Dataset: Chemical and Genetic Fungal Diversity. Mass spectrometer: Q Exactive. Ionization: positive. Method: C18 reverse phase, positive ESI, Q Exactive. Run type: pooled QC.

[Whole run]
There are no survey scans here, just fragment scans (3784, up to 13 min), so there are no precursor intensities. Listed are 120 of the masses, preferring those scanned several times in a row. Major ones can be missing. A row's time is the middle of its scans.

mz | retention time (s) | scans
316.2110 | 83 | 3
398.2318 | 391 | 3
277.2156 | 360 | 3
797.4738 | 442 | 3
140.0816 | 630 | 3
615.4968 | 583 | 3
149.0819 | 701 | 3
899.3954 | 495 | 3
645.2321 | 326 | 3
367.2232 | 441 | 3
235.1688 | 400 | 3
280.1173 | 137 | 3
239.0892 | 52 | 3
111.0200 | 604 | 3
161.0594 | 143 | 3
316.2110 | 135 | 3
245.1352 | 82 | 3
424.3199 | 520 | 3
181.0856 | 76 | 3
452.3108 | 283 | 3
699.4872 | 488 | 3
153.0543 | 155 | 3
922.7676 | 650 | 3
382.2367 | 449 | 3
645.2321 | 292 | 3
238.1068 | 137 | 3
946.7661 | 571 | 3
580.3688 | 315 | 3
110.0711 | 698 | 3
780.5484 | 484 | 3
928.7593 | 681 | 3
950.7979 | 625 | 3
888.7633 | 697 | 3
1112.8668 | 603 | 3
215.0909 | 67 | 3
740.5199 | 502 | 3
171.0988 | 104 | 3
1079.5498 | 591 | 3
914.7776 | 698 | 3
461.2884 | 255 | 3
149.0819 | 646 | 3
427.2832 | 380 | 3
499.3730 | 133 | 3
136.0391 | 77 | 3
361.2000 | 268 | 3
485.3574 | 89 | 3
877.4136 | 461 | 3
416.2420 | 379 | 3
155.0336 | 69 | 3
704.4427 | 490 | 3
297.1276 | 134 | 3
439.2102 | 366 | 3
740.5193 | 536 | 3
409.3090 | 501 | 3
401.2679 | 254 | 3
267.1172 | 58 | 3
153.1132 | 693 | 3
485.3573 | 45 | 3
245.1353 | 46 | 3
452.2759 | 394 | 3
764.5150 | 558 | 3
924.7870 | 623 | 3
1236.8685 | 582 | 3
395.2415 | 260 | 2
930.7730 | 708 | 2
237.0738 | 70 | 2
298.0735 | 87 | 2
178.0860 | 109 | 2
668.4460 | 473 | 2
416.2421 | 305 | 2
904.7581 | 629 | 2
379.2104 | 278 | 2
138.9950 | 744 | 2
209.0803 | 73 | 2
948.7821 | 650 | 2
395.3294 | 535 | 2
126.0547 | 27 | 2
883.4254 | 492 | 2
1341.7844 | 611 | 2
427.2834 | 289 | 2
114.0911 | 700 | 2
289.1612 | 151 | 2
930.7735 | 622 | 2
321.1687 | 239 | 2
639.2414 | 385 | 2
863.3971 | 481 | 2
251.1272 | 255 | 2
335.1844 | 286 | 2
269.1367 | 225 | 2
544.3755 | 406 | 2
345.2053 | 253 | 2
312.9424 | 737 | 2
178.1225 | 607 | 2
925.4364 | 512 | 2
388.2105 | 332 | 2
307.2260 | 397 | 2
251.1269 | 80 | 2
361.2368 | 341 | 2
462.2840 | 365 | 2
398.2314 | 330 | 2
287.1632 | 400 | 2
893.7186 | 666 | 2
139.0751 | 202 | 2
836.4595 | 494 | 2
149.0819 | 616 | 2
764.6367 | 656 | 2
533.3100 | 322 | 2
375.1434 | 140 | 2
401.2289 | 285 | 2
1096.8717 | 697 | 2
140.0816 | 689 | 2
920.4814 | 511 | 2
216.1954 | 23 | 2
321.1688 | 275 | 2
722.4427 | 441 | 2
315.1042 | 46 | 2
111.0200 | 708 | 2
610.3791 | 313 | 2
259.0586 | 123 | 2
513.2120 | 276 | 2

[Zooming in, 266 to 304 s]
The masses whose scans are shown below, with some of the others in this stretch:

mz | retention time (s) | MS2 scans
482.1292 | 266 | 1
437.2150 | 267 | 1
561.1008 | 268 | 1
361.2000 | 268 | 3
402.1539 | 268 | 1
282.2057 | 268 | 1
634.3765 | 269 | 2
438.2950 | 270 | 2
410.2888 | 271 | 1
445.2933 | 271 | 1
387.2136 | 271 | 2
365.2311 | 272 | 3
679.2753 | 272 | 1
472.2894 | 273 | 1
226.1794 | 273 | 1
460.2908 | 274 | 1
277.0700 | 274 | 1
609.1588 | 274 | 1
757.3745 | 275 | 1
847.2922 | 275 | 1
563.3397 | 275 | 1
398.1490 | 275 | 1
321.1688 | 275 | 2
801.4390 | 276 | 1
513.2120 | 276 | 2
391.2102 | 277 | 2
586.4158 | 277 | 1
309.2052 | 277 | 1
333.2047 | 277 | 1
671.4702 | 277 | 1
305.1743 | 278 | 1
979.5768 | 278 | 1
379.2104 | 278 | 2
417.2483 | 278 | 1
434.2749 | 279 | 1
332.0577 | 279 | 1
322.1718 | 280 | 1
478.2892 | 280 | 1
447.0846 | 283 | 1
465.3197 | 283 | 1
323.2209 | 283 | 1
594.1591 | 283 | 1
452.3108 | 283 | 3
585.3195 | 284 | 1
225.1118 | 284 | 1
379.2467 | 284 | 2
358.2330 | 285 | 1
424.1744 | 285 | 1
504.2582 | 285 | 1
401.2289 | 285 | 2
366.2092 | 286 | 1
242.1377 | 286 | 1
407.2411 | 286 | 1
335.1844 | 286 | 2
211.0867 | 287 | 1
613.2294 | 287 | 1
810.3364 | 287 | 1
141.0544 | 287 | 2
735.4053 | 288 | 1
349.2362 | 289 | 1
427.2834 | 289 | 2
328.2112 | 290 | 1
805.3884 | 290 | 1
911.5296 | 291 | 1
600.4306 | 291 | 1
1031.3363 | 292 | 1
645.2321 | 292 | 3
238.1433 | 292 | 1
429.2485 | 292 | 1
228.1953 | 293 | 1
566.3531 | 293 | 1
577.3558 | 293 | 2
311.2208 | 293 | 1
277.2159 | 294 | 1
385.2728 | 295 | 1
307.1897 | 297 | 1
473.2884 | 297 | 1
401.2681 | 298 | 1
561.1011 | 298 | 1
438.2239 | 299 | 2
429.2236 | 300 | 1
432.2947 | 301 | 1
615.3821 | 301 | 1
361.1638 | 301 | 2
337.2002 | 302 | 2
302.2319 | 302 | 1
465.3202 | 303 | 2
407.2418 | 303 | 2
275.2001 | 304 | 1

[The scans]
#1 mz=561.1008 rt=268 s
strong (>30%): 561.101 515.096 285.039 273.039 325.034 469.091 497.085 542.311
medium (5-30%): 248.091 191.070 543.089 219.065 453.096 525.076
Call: Likely formula C29H20O12 ([M+H]+, ion C29H21O12+).
Chance of each structure for C29H20O12 [M+H]+: Alternarlactone B, COc1cc(O)c2c(c1)C1=CC(=O)C3(O)Oc4c(O)cc5oc(=O)c6c(O)cc(OC)cc6c5c4C3C1(C)OC2=O 0.11; Verrulactone E, COc1cc(O)c2c(c1)C1=CC(=O)C3(O)c4c(OC)cc(O)c5c(=O)oc6cc(O)c(O)c(c6c45)C3C1(C)OC2=O 0.05; other 0.84
Peaks: 561.101 C29H21O12+ precursor; 543.089 C29H19O11+ loss of H2O; 515.096 C28H19O10+ loss of CH2O2; 497.085 C28H17O9+ loss of CH2O2 + H2O; 469.091 C27H17O8+ loss of C2H4O4; 453.096 C27H17O7+ loss of C2H4O5; 325.034 C17H9O7+; 285.039 C15H9O6+; 273.039 C14H9O6+; 219.065 C12H11O4+; 191.070 C11H11O3+

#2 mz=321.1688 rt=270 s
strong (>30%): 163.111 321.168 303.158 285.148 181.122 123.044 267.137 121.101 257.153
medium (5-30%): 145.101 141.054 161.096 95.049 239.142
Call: Likely formula C18H24O5 ([M+H]+, ion C18H25O5+).
Chance of each structure for C18H24O5 [M+H]+: CC12CCC3C(CCC4(O)C(O)C(=O)C=CC34O)C1CCC2=O 0.04; Tricycloalternarene L, CC(CCC(=O)O)C1=CCC2(C)OC3=C(CC12)C(=O)CCC3O 0.03; Tricycloalternarene a, CC(CCC(=O)O)C1=CCC2(C)OC3=C(CC12)C(=O)C(O)CC3 0.03; other 0.90
Peaks: 321.168 C18H25O5+ precursor; 303.158 C18H23O4+ loss of H2O; 285.148 C18H21O3+ loss of 2 H2O; 267.137 C18H19O2+ loss of 3 H2O; 257.153 C17H21O2+ loss of CH2O2 + H2O; 239.142 C17H19O+; 181.122 C11H17O2+ loss of C7H8O3; 163.111 C11H15O+ loss of C7H10O4; 161.096 C11H13O+ loss of C7H12O4; 145.101 C11H13+ loss of C7H12O5; 141.054 C7H9O3+ loss of C11H16O2; 123.044 C7H7O2+ loss of C11H18O3; 121.101 C9H13+; 95.049 C6H7O+

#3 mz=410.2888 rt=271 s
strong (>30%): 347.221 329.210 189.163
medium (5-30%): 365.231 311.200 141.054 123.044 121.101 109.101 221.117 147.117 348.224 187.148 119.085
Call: Likely formula C23H36O5 ([M+NH4]+, ion C23H40NO5+).
Peaks: 365.231 C21H33O5+ loss of C2H7N; 347.221 C21H31O4+; 329.210 C21H29O3+; 311.200 C21H27O2+; 221.117 C13H17O3+ loss of C10H23NO2; 189.163 C14H21+; 187.148 C14H19+; 147.117 C11H15+; 141.054 C7H9O3+; 123.044 C7H7O2+; 121.101 C9H13+; 119.085 C9H11+; 109.101 C8H13+

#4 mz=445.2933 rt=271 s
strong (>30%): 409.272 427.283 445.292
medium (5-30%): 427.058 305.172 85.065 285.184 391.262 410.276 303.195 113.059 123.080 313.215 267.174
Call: The ion is C27H41O5+.
Peaks: 445.292 C27H41O5+ precursor; 427.283 C27H39O4+ loss of H2O; 409.272 C27H37O3+ loss of 2 H2O; 391.262 C27H35O2+ loss of 3 H2O; 313.215 C21H29O2+ loss of C6H12O3; 303.195 C19H27O3+ loss of C8H14O2; 285.184 C19H25O2+ loss of C8H16O3; 267.174 C19H23O+ loss of C8H18O4; 123.080 C8H11O+; 113.059 C6H9O2+; 85.065 C5H9O+

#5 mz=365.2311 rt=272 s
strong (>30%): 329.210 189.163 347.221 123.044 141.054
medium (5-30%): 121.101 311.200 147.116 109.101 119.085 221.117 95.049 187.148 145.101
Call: The ion is C21H33O5+.
Peaks: 347.221 C21H31O4+ loss of H2O; 329.210 C21H29O3+ loss of 2 H2O; 311.200 C21H27O2+ loss of 3 H2O; 221.117 C13H17O3+ loss of C8H16O2; 189.163 C14H21+ loss of C7H12O5; 187.148 C14H19+ loss of C7H14O5; 147.116 C11H15+; 145.101 C11H13+; 141.054 C7H9O3+; 123.044 C7H7O2+; 121.101 C9H13+; 119.085 C9H11+; 109.101 C8H13+; 95.049 C6H7O+

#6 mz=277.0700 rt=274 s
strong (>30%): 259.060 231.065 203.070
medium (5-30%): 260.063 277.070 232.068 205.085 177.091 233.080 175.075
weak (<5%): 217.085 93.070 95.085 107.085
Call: Likely formula C14H12O6 ([M+H]+, ion C14H13O6+).
Peaks: 277.070 C14H13O6+ precursor; 259.060 C14H11O5+ loss of H2O; 233.080 C13H13O4+ loss of CO2; 231.065 C13H11O4+ loss of CH2O2; 205.085 C12H13O3+ loss of C2O3; 203.070 C12H11O3+ loss of C2H2O3; 177.091 C11H13O2+ loss of C3O4; 175.075 C11H11O2+ loss of C3H2O4; 93.070 C7H9+ loss of C7H4O6

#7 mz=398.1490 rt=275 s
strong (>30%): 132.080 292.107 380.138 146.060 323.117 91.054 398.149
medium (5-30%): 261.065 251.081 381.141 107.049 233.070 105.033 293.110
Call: [M+H]+ of C24H19N3O3, probably benzomalvin E, CN1C(=O)c2ccccc2-n2c(nc3ccccc3c2=O)C1C(O)c1ccccc1.
Chance of each structure for C24H19N3O3 [M+H]+: benzomalvin E, CN1C(=O)c2ccccc2-n2c(nc3ccccc3c2=O)C1C(O)c1ccccc1 0.72; other 0.28
Peaks: 398.149 C24H20N3O3+ precursor; 380.138 C24H18N3O2+ loss of H2O; 323.117 C22H15N2O+ loss of C2H5NO2; 292.107 C17H14N3O2+ (piece *C1c2nc3ccccc3c(=O)n2-c2ccccc2C(=O)N1C); 261.065 C16H9N2O2+ loss of C8H11NO; 251.081 C15H11N2O2+ loss of C9H9NO; 233.070 C15H9N2O+ loss of C9H11NO2; 146.060 C9H8NO+; 132.080 C9H10N+; 107.049 C7H7O+ (piece *C(O)c1ccccc1); 105.033 C7H5O+ benzoyl; 91.054 C7H7+ benzyl/tropylium

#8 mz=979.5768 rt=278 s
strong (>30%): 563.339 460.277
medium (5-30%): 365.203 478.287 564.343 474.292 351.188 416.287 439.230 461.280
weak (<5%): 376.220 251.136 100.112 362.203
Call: Tentative composition C54H84NaO14+. Another ion of the same compound would help confirm this.
Peaks: 478.287 C34H38O2+•; 460.277 C34H36O+•

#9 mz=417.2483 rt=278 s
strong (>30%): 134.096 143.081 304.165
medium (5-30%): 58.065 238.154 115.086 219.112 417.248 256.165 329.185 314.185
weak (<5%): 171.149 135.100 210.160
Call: Likely formula C22H32N4O4 ([M+H]+, ion C22H33N4O4+). Likely class: Carboxylic acids and derivatives.
Chance of each structure for C22H32N4O4 [M+H]+: CC(C)CC1N=C(O)C(C)N(C)C(=O)CN=C(O)C(Cc2ccccc2)N(C)C1=O 0.14; CC(C)CC1NC(=O)C(Cc2ccccc2)N(C)C(=O)CNC(=O)C(C)N(C)C1=O (in silico) 0.03; other 0.83
Peaks: 417.248 C22H33N4O4+ precursor; 329.185 C19H25N2O3+ loss of C3H8N2O; 314.185 C18H24N3O2+ loss of C4H9NO2; 304.165 C16H22N3O3+ loss of C6H11NO; 256.165 C12H22N3O3+ loss of C10H11NO; 238.154 C12H20N3O2+ loss of C10H13NO2; 219.112 C12H15N2O2+ loss of C10H18N2O2; 210.160 C11H20N3O+; 171.149 C9H19N2O+; 143.081 C6H11N2O2+; 134.096 C9H12N+; 115.086 C5H11N2O+; 58.065 C3H8N+

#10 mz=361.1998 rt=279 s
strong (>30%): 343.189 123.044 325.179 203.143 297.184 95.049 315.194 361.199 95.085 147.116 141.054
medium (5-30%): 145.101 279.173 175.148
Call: The ion is C21H29O5+.
Peaks: 361.199 C21H29O5+ precursor; 343.189 C21H27O4+ loss of H2O; 325.179 C21H25O3+ loss of 2 H2O; 315.194 C20H27O3+ loss of CH2O2; 297.184 C20H25O2+ loss of CH2O2 + H2O; 279.173 C20H23O+; 203.143 C14H19O+ loss of C7H10O4; 175.148 C13H19+ loss of C8H10O5; 147.116 C11H15+; 145.101 C11H13+; 141.054 C7H9O3+; 123.044 C7H7O2+; 95.085 C7H11+; 95.049 C6H7O+

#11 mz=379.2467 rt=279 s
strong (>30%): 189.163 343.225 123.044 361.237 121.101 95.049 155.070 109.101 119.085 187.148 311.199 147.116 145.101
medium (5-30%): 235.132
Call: The ion is C22H35O5+. Likely class: Prenol lipids.
Peaks: 361.237 C22H33O4+ loss of H2O; 343.225 C22H31O3+ loss of 2 H2O; 311.199 C21H27O2+; 235.132 C14H19O3+ loss of C8H16O2; 189.163 C14H21+ loss of C8H14O5; 187.148 C14H19+ loss of C8H16O5; 155.070 C8H11O3+; 147.116 C11H15+; 145.101 C11H13+; 123.044 C7H7O2+; 121.101 C9H13+; 119.085 C9H11+; 109.101 C8H13+; 95.049 C6H7O+

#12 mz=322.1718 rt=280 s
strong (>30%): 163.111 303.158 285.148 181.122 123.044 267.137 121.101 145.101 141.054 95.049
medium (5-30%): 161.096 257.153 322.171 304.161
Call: Likely formula C18H24O5 ([M+H]+, ion C18H25O5+). What was isolated is the M+1 isotope of that ion.

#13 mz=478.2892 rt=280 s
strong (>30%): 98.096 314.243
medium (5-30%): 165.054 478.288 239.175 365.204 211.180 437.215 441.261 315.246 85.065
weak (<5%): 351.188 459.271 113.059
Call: Likely formula C25H39N3O6 ([M+H]+, ion C25H40N3O6+).
Peaks: 478.288 C25H40N3O6+ precursor; 314.243 C16H32N3O3+ loss of C9H8O3; 239.175 C13H23N2O2+; 211.180 C12H23N2O+; 165.054 C9H9O3+; 113.059 C6H9O2+; 98.096 C6H12N+; 85.065 C5H9O+

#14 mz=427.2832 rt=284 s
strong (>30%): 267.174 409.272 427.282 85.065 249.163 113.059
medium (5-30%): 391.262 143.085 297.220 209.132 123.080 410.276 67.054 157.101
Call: The ion is C27H39O4+.
Peaks: 427.282 C27H39O4+ precursor; 409.272 C27H37O3+ loss of H2O; 391.262 C27H35O2+ loss of 2 H2O; 297.220 C21H29O+ loss of C6H10O3; 267.174 C19H23O+ loss of C8H16O3; 249.163 C19H21+ loss of C8H18O4; 209.132 C16H17+; 157.101 C12H13+; 143.085 C11H11+; 123.080 C8H11O+; 113.059 C6H9O2+; 85.065 C5H9O+; 67.054 C5H7+

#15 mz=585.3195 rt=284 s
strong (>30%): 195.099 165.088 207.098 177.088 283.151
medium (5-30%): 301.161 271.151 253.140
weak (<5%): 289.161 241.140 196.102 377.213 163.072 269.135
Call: Unassigned.

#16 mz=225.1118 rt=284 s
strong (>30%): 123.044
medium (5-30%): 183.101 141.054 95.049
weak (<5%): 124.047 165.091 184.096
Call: Likely formula C12H16O4 ([M+H]+, ion C12H17O4+).
Peaks: 183.101 C10H15O3+ loss of C2H2O; 141.054 C7H9O3+ loss of C5H8O; 123.044 C7H7O2+ loss of C5H10O2; 95.049 C6H7O+ loss of C6H10O3

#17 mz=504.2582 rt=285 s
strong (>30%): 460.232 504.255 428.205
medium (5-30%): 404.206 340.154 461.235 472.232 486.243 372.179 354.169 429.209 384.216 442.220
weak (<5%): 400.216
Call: Mass differences fit CH4O to 472.232. Ranked ion formulas (unconfirmed): C27H38NO8+ 0.51. Assuming C27H38NO8+: fragment formulas: 472.232 C26H34NO7+, 460.232 C25H34NO7+, 428.205 C24H30NO6+, 404.206 C22H30NO6+, 384.216 C23H30NO4+, 372.179 C21H26NO5+, 354.169 C21H24NO4+, 340.154 C20H22NO4+.

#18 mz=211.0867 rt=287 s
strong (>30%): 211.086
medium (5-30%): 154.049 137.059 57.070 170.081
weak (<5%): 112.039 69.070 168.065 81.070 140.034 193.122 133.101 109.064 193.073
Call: Tentative composition C13H11N2O+. The call may need more than this one scan.

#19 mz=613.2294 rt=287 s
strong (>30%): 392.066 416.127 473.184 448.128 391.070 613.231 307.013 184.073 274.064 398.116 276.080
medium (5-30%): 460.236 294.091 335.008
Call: Ranked ion formulas (unconfirmed): C36H34N2NaO6+ 0.09.

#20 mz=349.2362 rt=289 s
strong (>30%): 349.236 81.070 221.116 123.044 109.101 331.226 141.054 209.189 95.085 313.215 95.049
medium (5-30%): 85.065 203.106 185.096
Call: The ion is C21H33O4+. Likely class: Prenol lipids.
Peaks: 349.236 C21H33O4+ precursor; 331.226 C21H31O3+ loss of H2O; 313.215 C21H29O2+ loss of 2 H2O; 221.116 C13H17O3+ loss of C8H16O; 209.189 C14H25O+ loss of C7H8O3; 203.106 C13H15O2+ loss of C8H18O2; 185.096 C13H13O+; 141.054 C7H9O3+; 123.044 C7H7O2+; 109.101 C8H13+; 95.085 C7H11+; 95.049 C6H7O+; 85.065 C5H9O+; 81.070 C6H9+

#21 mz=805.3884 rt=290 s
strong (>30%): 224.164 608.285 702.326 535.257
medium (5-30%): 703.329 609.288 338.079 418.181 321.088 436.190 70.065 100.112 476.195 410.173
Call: By mass alone: 100.112 C6H14N+, 70.065 C4H8N+.

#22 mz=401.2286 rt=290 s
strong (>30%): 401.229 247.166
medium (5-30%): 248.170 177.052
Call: Likely formula C22H34O5 ([M+Na]+, ion C22H34NaO5+).
Chance of each structure for C22H34O5 [M+Na]+: Tricycloalternarene 7b, COC1CCC2=C(CC3C(C(C)CCC(O)C(C)(C)O)=CCC3(C)O2)C1=O 0.09; Tricycloalternarene 7a, COC1CCC(=O)C2=C1OC1(C)CC=C(C(C)CCC(O)C(C)(C)O)C1C2 0.07; other 0.84
Peaks: 401.229 C22H34NaO5+ precursor; 247.166 C14H24NaO2+ loss of C8H10O3; 177.052 C8H10NaO3+

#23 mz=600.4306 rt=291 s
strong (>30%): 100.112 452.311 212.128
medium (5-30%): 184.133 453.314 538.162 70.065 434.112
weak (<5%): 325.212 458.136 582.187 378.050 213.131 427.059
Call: Likely formula C30H54N4O7 ([M+NH4]+, ion C30H58N5O7+).
Peaks: 452.311 C24H42N3O5+ loss of C6H16N2O2; 325.212 C17H29N2O4+; 212.128 C11H18NO3+; 184.133 C10H18NO2+; 100.112 C6H14N+; 70.065 C4H8N+

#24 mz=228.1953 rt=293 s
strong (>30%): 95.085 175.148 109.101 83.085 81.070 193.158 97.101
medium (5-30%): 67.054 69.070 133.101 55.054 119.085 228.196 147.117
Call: The ion is C13H26NO2+.
Peaks: 228.196 C13H26NO2+ precursor; 193.158 C13H21O+ loss of H2O + NH3; 175.148 C13H19+ loss of 2 H2O + NH3; 147.117 C11H15+; 133.101 C10H13+; 119.085 C9H11+; 109.101 C8H13+ loss of C5H13NO2; 97.101 C7H13+ loss of C6H13NO2; 95.085 C7H11+ loss of C6H15NO2; 83.085 C6H11+ loss of C7H15NO2; 81.070 C6H9+ loss of C7H17NO2; 69.070 C5H9+ loss of C8H17NO2; 67.054 C5H7+ loss of C8H19NO2; 55.054 C4H7+ loss of C9H19NO2

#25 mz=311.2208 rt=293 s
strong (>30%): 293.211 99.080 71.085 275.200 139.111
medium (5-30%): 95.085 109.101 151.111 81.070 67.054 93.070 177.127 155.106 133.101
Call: The ion is C18H31O4+.
Peaks: 293.211 C18H29O3+ loss of H2O; 275.200 C18H27O2+ loss of 2 H2O; 177.127 C12H17O+ loss of C6H14O3; 155.106 C9H15O2+ loss of C9H16O2; 151.111 C10H15O+ loss of C8H16O3; 139.111 C9H15O+ loss of C9H16O3; 133.101 C10H13+ loss of C8H18O4; 109.101 C8H13+; 99.080 C6H11O+; 95.085 C7H11+; 93.070 C7H9+; 81.070 C6H9+; 71.085 C5H11+; 67.054 C5H7+

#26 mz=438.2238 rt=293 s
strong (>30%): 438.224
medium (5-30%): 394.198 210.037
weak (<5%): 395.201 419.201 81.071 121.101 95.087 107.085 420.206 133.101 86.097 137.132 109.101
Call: Likely formula C24H33NO5 ([M+Na]+, ion C24H33NNaO5+).
Peaks: 438.224 C24H33NNaO5+ precursor; 394.198 C22H29NNaO4+ loss of C2H4O; 210.037 C7H9NNaO5+; 137.132 C10H17+; 133.101 C10H13+; 121.101 C9H13+; 109.101 C8H13+; 107.085 C8H11+

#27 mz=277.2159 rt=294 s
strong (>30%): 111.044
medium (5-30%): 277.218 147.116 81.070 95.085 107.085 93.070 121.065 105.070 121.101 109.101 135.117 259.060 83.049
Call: The ion is C18H29O2+. May be an in-source fragment.
Peaks: 277.218 C18H29O2+ precursor; 147.116 C11H15+ loss of C7H14O2; 135.117 C10H15+ loss of C8H14O2; 121.101 C9H13+ loss of C9H16O2; 121.065 C8H9O+ loss of C10H20O; 111.044 C6H7O2+ loss of C12H22; 109.101 C8H13+ loss of C10H16O2; 107.085 C8H11+ loss of C10H18O2; 105.070 C8H9+ loss of C10H20O2; 95.085 C7H11+ loss of C11H18O2; 93.070 C7H9+ loss of C11H20O2; 83.049 C5H7O+ loss of C13H22O; 81.070 C6H9+ loss of C12H20O2

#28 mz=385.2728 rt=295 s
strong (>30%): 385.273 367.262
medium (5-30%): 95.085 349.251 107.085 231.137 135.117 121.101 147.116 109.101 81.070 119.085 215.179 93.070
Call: The ion is C25H37O3+.
Peaks: 385.273 C25H37O3+ precursor; 367.262 C25H35O2+ loss of H2O; 349.251 C25H33O+ loss of 2 H2O; 231.137 C15H19O2+ loss of C10H18O; 215.179 C16H23+ loss of C9H14O3; 147.116 C11H15+; 135.117 C10H15+; 121.101 C9H13+; 119.085 C9H11+; 109.101 C8H13+; 107.085 C8H11+; 95.085 C7H11+; 93.070 C7H9+; 81.070 C6H9+

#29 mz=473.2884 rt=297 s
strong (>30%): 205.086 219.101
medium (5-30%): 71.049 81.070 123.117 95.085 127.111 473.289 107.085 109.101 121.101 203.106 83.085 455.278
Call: Tentative composition C28H41O6+.
Peaks: 473.289 C28H41O6+ precursor; 455.278 C28H39O5+ loss of H2O; 219.101 C13H15O3+; 205.086 C12H13O3+; 203.106 C13H15O2+; 127.111 C8H15O+; 123.117 C9H15+; 121.101 C9H13+; 109.101 C8H13+; 107.085 C8H11+; 95.085 C7H11+; 83.085 C6H11+; 81.070 C6H9+; 71.049 C4H7O+

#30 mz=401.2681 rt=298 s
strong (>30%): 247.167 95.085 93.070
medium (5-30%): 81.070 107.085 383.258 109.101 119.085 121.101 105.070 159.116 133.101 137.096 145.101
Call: The ion is C25H37O4+.
Peaks: 383.258 C25H35O3+ loss of H2O; 159.116 C12H15+; 145.101 C11H13+; 137.096 C9H13O+; 133.101 C10H13+; 121.101 C9H13+; 119.085 C9H11+; 109.101 C8H13+; 107.085 C8H11+; 105.070 C8H9+; 95.085 C7H11+; 93.070 C7H9+; 81.070 C6H9+

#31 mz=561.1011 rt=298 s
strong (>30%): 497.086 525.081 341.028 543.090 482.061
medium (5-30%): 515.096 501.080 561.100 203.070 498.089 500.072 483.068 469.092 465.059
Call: Likely formula C29H20O12 ([M+H]+, ion C29H21O12+).
Peaks: 561.100 C29H21O12+ precursor; 543.090 C29H19O11+ loss of H2O; 525.081 C29H17O10+ loss of 2 H2O; 515.096 C28H19O10+ loss of CH2O2; 501.080 C27H17O10+ loss of C2H4O2; 500.072 C27H16O10+•; 497.086 C28H17O9+ loss of CH2O2 + H2O; 482.061 C27H14O9+•; 469.092 C27H17O8+ loss of C2H4O4; 341.028 C17H9O8+; 203.070 C12H11O3+

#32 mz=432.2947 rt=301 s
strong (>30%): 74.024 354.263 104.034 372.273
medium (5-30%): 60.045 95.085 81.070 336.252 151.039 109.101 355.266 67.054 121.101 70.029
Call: Likely formula C22H41NO7 ([M+H]+, ion C22H42NO7+).
Chance of each structure for C22H41NO7 [M+H]+: Sphingofungin C, CCCCCCC(O)CCCCCCC=CC(OC(C)=O)C(O)C(O)C(N)C(=O)O 0.21; 4-acetyloxy-2-amino-3,5,14-trihydroxyicos-6-enoic acid, CCCCCCC(O)CCCCCCC=CC(O)C(OC(C)=O)C(O)C(N)C(=O)O 0.04; other 0.75
Peaks: 372.273 C20H38NO5+ loss of C2H4O2; 354.263 C20H36NO4+ loss of C2H6O3; 336.252 C20H34NO3+; 151.039 C8H7O3+; 121.101 C9H13+; 109.101 C8H13+; 104.034 C3H6NO3+; 95.085 C7H11+; 81.070 C6H9+; 74.024 C2H4NO2+; 70.029 C3H4NO+; 67.054 C5H7+; 60.045 C2H6NO+

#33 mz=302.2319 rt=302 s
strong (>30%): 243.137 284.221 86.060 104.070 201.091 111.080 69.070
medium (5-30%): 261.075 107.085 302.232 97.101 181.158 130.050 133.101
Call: Likely formula C16H31NO4 ([M+H]+, ion C16H32NO4+).
Peaks: 302.232 C16H32NO4+ precursor; 284.221 C16H30NO3+ loss of H2O; 181.158 C12H21O+ loss of C4H11NO3; 133.101 C10H13+; 130.050 C5H8NO3+ loss of C11H24O; 111.080 C7H11O+ loss of C9H21NO3; 107.085 C8H11+; 104.070 C4H10NO2+ loss of C12H22O2; 97.101 C7H13+; 86.060 C4H8NO+; 69.070 C5H9+

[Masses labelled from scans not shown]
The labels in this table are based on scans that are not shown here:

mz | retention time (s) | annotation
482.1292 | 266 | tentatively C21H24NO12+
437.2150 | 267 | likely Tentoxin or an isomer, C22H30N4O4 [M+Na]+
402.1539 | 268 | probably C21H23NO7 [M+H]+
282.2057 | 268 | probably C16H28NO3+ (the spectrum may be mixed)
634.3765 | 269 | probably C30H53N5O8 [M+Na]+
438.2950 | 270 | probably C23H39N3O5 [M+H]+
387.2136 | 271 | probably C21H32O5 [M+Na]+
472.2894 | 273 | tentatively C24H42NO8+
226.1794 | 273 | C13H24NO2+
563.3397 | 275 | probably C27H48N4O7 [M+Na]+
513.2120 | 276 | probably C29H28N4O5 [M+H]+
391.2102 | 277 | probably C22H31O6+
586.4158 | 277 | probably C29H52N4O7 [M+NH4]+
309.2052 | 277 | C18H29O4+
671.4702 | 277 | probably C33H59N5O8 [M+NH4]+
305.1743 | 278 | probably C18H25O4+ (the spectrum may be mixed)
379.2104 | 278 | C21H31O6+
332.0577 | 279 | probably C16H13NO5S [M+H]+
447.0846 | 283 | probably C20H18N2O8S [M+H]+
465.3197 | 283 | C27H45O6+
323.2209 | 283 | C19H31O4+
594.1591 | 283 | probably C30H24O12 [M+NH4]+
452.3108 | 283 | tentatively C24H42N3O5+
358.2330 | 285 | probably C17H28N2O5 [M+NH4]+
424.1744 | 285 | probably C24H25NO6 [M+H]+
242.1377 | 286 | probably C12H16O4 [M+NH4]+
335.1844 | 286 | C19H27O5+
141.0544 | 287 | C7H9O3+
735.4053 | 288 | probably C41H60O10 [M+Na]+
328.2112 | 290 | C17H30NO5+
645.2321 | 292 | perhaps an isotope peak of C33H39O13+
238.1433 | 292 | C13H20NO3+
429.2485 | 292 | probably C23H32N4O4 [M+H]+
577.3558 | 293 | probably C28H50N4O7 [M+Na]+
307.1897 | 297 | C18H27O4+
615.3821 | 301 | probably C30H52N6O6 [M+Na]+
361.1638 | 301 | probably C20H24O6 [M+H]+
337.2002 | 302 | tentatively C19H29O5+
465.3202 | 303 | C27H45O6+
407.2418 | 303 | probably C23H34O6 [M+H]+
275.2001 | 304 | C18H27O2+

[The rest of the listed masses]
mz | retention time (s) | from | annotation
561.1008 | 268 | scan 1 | probably C29H20O12 [M+H]+
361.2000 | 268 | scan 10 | C21H29O5+
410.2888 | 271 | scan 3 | probably C23H36O5 [M+NH4]+
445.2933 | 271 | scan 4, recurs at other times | C27H41O5+ (perhaps background, or a peak's tail)
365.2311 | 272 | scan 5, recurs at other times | C21H33O5+ (perhaps background, or a peak's tail)
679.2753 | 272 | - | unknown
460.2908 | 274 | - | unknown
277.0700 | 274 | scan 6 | probably C14H12O6 [M+H]+
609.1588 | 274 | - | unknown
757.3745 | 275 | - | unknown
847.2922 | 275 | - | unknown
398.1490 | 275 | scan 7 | likely benzomalvin E, C24H19N3O3 [M+H]+
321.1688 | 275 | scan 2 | probably C18H24O5 [M+H]+
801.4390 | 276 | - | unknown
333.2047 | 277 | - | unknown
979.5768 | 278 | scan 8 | tentatively C54H84NaO14+
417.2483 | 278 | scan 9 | probably C22H32N4O4 [M+H]+
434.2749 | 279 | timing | probably [M+NH4]+ of the molecule that gives 417.2483 (C22H32N4O4)
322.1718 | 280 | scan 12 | perhaps an isotope peak of C18H25O5+
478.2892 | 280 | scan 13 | probably C25H39N3O6 [M+H]+
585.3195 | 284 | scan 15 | unknown
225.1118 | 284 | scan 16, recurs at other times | probably C12H16O4 [M+H]+ (perhaps background, or a peak's tail)
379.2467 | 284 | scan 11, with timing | probably [M+H]+ of the molecule that gives 401.2289 (C22H34O5)
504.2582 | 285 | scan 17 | unknown
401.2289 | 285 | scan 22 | probably C22H34O5 [M+Na]+
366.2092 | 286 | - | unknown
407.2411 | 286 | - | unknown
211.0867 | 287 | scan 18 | tentatively C13H11N2O+
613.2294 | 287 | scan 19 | unknown
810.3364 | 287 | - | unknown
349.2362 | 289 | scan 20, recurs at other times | C21H33O4+ (perhaps background, or a peak's tail)
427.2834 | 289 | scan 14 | C27H39O4+
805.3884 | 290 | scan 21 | unknown
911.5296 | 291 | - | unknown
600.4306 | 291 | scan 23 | probably C30H54N4O7 [M+NH4]+
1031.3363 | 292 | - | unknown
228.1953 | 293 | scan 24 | C13H26NO2+
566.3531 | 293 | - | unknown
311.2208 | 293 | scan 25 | C18H31O4+
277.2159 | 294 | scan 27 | C18H29O2+
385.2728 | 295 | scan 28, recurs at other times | C25H37O3+ (perhaps background, or a peak's tail)
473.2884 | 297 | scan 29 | tentatively C28H41O6+
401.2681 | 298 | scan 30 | C25H37O4+
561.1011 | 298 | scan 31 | probably C29H20O12 [M+H]+
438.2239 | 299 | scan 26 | probably C24H33NO5 [M+Na]+
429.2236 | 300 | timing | probably [M+Na]+ of the molecule that gives 407.2418 (C23H34O6)
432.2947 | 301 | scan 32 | probably C22H41NO7 [M+H]+
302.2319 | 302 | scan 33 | probably C16H31NO4 [M+H]+

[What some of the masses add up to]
- At 278 s, 2 masses probably come from one molecule, C22H32N4O4: 417.2483 [M+H]+ and 434.2749 [M+NH4]+.
- At 285 s, 2 masses probably come from one molecule, C22H34O5: 401.2289 [M+Na]+ and 379.2467 [M+H]+.
- At 303 s, 2 masses probably come from one molecule, C23H34O6: 407.2418 [M+H]+ and 429.2236 [M+Na]+.